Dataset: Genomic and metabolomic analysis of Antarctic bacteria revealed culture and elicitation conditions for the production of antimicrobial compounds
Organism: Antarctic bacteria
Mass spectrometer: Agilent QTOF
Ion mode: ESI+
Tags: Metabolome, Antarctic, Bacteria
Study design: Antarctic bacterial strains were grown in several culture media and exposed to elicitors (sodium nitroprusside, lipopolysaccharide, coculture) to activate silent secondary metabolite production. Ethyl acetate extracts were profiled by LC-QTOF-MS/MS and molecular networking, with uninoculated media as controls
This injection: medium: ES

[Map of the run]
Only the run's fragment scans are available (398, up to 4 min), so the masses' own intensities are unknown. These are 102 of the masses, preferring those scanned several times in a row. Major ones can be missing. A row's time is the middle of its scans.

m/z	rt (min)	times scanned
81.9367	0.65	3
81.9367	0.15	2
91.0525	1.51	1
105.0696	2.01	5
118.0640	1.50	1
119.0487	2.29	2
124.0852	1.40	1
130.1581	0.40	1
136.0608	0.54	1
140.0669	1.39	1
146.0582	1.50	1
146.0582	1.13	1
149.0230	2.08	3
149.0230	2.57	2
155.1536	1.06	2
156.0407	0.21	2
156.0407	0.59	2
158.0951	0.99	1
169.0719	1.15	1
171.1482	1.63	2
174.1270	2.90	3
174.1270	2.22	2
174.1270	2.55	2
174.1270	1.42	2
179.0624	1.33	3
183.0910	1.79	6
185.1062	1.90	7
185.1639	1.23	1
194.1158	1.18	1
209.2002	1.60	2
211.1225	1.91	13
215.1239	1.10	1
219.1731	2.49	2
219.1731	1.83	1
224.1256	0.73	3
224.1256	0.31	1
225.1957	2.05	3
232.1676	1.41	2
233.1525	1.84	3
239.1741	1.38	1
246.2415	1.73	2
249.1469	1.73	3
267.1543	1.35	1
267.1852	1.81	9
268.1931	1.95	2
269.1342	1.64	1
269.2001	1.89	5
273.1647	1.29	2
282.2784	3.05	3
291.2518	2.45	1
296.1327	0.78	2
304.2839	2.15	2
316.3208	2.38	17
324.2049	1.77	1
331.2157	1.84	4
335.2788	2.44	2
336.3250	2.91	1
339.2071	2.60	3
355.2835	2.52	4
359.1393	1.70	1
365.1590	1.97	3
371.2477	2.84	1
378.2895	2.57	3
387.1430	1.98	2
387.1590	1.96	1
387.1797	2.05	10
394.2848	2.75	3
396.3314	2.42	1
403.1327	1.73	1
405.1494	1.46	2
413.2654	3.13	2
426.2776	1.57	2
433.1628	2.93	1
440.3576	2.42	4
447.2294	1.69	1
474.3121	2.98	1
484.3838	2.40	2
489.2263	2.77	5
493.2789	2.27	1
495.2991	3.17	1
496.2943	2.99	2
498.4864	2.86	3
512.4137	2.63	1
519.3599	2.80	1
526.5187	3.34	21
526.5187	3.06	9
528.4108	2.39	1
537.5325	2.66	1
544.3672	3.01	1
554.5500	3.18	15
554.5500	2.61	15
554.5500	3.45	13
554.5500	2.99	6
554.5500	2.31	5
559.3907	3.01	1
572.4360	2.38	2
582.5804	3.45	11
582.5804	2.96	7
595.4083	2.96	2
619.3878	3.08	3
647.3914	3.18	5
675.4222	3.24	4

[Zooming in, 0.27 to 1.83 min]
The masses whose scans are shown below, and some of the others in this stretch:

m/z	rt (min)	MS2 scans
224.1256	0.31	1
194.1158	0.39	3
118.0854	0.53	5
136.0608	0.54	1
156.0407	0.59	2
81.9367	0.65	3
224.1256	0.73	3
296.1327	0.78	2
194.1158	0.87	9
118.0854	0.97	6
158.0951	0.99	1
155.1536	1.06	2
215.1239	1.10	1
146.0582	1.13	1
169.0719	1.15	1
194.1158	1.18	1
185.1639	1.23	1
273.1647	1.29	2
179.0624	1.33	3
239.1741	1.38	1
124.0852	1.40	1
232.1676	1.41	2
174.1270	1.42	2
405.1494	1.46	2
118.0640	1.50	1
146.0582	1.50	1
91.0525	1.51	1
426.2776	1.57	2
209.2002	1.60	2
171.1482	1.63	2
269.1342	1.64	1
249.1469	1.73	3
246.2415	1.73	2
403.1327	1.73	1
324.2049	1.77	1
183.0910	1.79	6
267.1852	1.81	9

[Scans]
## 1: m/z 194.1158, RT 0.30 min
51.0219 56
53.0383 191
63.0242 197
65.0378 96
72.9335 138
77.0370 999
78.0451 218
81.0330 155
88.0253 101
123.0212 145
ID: Composition C11H16NO2+; not identified further. (p = 1.00).
Fragment ions:
  51.0219 C4H3+
  53.0383 C4H5+
  63.0242 C5H3+
  65.0378 C5H5+
  77.0370 C6H5+
  81.0330 C5H5O+

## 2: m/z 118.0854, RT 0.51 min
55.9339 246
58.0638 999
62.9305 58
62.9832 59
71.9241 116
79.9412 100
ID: Composition C5H12NO2+; not identified further. (p = 0.97). Class: Carboxylic acids and derivatives.
Fragment ions:
  58.0638 C3H8N+ (C2H4O2 lost)

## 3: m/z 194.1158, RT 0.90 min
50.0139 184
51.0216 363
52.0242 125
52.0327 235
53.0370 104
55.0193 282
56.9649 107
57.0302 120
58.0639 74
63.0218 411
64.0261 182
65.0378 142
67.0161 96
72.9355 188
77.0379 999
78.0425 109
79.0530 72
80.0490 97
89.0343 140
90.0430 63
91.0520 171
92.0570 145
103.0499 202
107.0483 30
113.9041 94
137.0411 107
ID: Composition C11H16NO2+; not identified further. (p = 0.99).
Fragment ions:
  51.0216 C4H3+
  55.0193 C3H3O+
  58.0639 C3H8N+
  63.0218 C5H3+
  65.0378 C5H5+
  67.0161 C4H3O+
  77.0379 C6H5+
  79.0530 C6H7+
  80.0490 C5H6N+

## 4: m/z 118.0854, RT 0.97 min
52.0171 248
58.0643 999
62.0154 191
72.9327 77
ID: Composition C5H12NO2+; not identified further. (p = 0.94).
Fragment ions:
  52.0171 C3H2N+
  58.0643 C3H8N+ (C2H4O2 lost)

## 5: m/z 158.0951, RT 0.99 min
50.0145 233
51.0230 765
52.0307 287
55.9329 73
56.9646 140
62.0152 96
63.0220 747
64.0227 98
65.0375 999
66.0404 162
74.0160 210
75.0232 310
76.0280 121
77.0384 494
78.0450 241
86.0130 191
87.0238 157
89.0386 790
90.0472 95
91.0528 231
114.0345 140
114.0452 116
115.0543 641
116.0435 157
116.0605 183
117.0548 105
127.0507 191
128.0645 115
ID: [M+H]+ of C11H11N. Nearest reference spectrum 2,6-Dimethylquinoline, Cc1ccc2nc(C)ccc2c1; the fit is partial, so an isomer is as likely. Compound class: Organoheterocyclic compounds > Quinolines and derivatives.
Fragment ions:
  51.0230 C4H3+
  63.0220 C5H3+ (C6H9N lost)
  65.0375 C5H5+ (C6H7N lost)
  77.0384 C6H5+ (C5H7N lost)
  89.0386 C7H5+ (C4H7N lost)
  91.0528 C7H7+ (C4H5N lost)
  115.0543 C9H7+ (C2H5N lost)

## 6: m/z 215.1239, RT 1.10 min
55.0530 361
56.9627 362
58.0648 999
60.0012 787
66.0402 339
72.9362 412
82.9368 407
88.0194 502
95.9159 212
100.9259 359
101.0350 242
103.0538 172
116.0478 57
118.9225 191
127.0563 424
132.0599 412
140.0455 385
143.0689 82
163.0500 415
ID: No formula scored well. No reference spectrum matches.

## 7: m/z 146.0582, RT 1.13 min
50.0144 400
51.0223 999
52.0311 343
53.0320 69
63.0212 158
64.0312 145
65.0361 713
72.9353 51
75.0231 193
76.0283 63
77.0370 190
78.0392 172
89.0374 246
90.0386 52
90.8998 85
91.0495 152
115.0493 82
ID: Composition C9H8NO+; not identified further. (p = 1.00).
Fragment ions:
  51.0223 C4H3+ (C5H5NO lost)
  63.0212 C5H3+ (C4H5NO lost)
  77.0370 C6H5+ (C3H3NO lost)
  89.0374 C7H5+ (C2H3NO lost)

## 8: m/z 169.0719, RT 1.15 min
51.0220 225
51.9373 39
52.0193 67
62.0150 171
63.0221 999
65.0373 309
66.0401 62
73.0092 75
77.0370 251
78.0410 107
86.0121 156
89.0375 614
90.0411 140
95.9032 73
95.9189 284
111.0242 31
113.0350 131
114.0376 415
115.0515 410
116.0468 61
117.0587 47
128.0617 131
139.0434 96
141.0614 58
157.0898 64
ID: Likely formula C9H10N2 ([M+Na]+, ion C9H10N2Na+). Another ion of the same compound would help confirm this. (p = 0.81).
Fragment ions:
  51.0220 C4H3+
  52.0193 C3H2N+
  63.0221 C5H3+
  116.0468 C6H7NNa+ (C3H3N lost)

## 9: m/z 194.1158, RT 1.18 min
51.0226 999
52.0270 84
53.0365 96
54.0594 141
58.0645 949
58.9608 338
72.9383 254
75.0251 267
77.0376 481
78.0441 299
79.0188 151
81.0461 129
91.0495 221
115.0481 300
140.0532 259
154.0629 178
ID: Composition C11H16NO2+; not identified further. (p = 0.90).
Candidates for C11H15NO2 [M+H]+, with the chance of each:
  3,4-Methylenedioxy-N-methylamphetamine (MDMA), CNC(C)Cc1ccc2c(c1)OCO2 17%
  something else 83%
Fragment ions:
  51.0226 C4H3+
  58.0645 C3H8N+
  77.0376 C6H5+
  79.0188 C5H3O+

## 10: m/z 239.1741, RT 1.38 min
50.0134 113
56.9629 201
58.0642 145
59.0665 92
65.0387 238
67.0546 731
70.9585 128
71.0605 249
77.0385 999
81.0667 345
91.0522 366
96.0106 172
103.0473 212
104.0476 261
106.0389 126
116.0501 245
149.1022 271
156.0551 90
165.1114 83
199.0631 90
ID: Fragments with one fitting formula: 77.0385 C6H5+, 71.0605 C3H7N2+, 67.0546 C5H7+, 65.0387 C5H5+, 58.0642 C3H8N+. No formula scored well. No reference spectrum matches.

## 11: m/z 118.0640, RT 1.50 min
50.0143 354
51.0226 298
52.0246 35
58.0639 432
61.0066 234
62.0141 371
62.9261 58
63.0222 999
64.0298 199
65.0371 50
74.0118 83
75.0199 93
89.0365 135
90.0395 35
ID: Composition C8H8N+; not identified further. (p = 1.00). Class: Indoles and derivatives.
Fragment ions:
  51.0226 C4H3+ (C4H5N lost)
  63.0222 C5H3+ (C3H5N lost)
  65.0371 C5H5+ (C3H3N lost)

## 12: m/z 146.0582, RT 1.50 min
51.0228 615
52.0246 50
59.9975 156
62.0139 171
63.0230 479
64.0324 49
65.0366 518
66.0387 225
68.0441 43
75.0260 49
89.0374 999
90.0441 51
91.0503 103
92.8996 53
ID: Composition C9H8NO+; not identified further. This scan alone may not settle the call. (p = 0.97).
Fragment ions:
  51.0228 C4H3+ (C5H5NO lost)
  63.0230 C5H3+ (C4H5NO lost)
  89.0374 C7H5+ (C2H3NO lost)

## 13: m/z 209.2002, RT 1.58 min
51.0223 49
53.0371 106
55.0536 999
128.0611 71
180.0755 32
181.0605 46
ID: Composition C13H25N2+; not identified further. (p = 0.98).
Candidates for C13H24N2 [M+H]+, with the chance of each:
  N,N'-dicyclohexylmethanimidamide, C(=NC1CCCCC1)NC1CCCCC1 14%
  something else 86%
Fragment ions:
  51.0223 C4H3+
  53.0371 C4H5+
  55.0536 C4H7+

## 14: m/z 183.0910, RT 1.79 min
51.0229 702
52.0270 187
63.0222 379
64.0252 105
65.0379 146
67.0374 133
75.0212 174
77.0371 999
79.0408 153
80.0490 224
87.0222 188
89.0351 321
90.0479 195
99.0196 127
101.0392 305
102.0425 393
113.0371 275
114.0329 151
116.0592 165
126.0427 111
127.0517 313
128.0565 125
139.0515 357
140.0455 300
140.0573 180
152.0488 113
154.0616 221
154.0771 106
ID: Likely formula C12H10N2 ([M+H]+, ion C12H11N2+). (p = 0.95).
Fragment ions:
  51.0229 C4H3+
  63.0222 C5H3+
  65.0379 C5H5+
  77.0371 C6H5+
  80.0490 C5H6N+
  101.0392 C8H5+ (C4H6N2 lost)
  113.0371 C9H5+ (C3H6N2 lost)
  152.0488 C11H6N+ (CH5N lost)

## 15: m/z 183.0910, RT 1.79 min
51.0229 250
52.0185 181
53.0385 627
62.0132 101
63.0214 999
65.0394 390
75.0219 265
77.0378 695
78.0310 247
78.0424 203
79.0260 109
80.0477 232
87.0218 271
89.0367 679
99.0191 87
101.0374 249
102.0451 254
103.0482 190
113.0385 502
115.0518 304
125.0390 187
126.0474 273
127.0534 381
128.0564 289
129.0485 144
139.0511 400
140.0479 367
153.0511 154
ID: Likely formula C12H10N2 ([M+H]+, ion C12H11N2+). (p = 0.96).
Candidates for C12H10N2 [M+H]+, with the chance of each:
  5,10-dihydrophenazine, c1ccc2c(c1)Nc1ccccc1N2 19%
  9H-carbazol-3-amine, Nc1ccc2[nH]c3ccccc3c2c1 4%
  something else 77%
Fragment ions:
  51.0229 C4H3+
  52.0185 C3H2N+
  53.0385 C4H5+
  63.0214 C5H3+
  65.0394 C5H5+
  77.0378 C6H5+
  80.0477 C5H6N+
  89.0367 C7H5+ (C5H6N2 lost)
  101.0374 C8H5+ (C4H6N2 lost)
  113.0385 C9H5+ (C3H6N2 lost)
  127.0534 C10H7+ (C2H4N2 lost)
  140.0479 C10H6N+ (C2H5N lost)

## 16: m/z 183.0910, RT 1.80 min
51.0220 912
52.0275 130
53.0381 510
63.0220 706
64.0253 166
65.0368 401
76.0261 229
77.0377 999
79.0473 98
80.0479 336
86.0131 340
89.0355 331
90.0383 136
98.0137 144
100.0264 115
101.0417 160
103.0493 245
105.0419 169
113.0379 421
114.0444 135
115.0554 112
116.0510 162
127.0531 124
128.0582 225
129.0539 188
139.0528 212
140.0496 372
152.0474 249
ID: Likely formula C12H10N2 ([M+H]+, ion C12H11N2+). (p = 0.95).
Candidates for C12H10N2 [M+H]+, with the chance of each:
  5,10-dihydrophenazine, c1ccc2c(c1)Nc1ccccc1N2 19%
  9H-carbazol-3-amine, Nc1ccc2[nH]c3ccccc3c2c1 4%
  something else 77%
Fragment ions:
  51.0220 C4H3+
  53.0381 C4H5+
  63.0220 C5H3+
  65.0368 C5H5+
  77.0377 C6H5+
  80.0479 C5H6N+
  113.0379 C9H5+ (C3H6N2 lost)
  115.0554 C9H7+ (C3H4N2 lost)
  127.0531 C10H7+ (C2H4N2 lost)
  139.0528 C11H7+ (CH4N2 lost)
  140.0496 C10H6N+ (C2H5N lost)
  152.0474 C11H6N+ (CH5N lost)

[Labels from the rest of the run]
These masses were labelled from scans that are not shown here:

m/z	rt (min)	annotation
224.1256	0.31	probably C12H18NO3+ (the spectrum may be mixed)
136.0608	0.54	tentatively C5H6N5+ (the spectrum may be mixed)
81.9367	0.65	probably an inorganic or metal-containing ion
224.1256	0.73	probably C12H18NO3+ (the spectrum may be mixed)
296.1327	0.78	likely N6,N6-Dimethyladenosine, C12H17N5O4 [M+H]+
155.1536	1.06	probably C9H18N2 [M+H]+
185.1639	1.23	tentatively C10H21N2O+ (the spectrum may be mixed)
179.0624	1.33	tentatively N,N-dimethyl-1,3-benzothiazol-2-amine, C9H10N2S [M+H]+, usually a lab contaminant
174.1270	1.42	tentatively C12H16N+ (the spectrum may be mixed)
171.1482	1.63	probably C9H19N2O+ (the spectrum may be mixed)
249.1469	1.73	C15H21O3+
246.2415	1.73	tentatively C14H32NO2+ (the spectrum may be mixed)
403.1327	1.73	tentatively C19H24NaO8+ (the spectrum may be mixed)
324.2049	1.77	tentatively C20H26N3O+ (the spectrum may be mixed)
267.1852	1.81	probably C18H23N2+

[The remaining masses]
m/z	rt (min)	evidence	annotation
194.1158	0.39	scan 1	C11H16NO2+
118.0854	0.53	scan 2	C5H12NO2+
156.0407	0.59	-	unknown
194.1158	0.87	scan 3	C11H16NO2+
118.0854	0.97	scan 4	C5H12NO2+
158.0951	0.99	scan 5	tentatively 2,6-Dimethylquinoline or an isomer, C11H11N [M+H]+
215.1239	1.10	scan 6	unknown
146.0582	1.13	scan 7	C9H8NO+
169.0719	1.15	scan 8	probably C9H10N2 [M+Na]+
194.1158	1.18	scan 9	C11H16NO2+
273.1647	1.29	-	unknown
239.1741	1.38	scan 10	unknown
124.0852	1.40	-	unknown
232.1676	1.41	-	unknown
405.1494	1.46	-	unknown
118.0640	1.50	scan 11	C8H8N+
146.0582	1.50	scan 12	probably C9H8NO+
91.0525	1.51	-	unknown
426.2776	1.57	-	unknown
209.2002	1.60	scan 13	C13H25N2+
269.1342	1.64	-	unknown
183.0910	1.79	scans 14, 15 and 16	probably C12H10N2 [M+H]+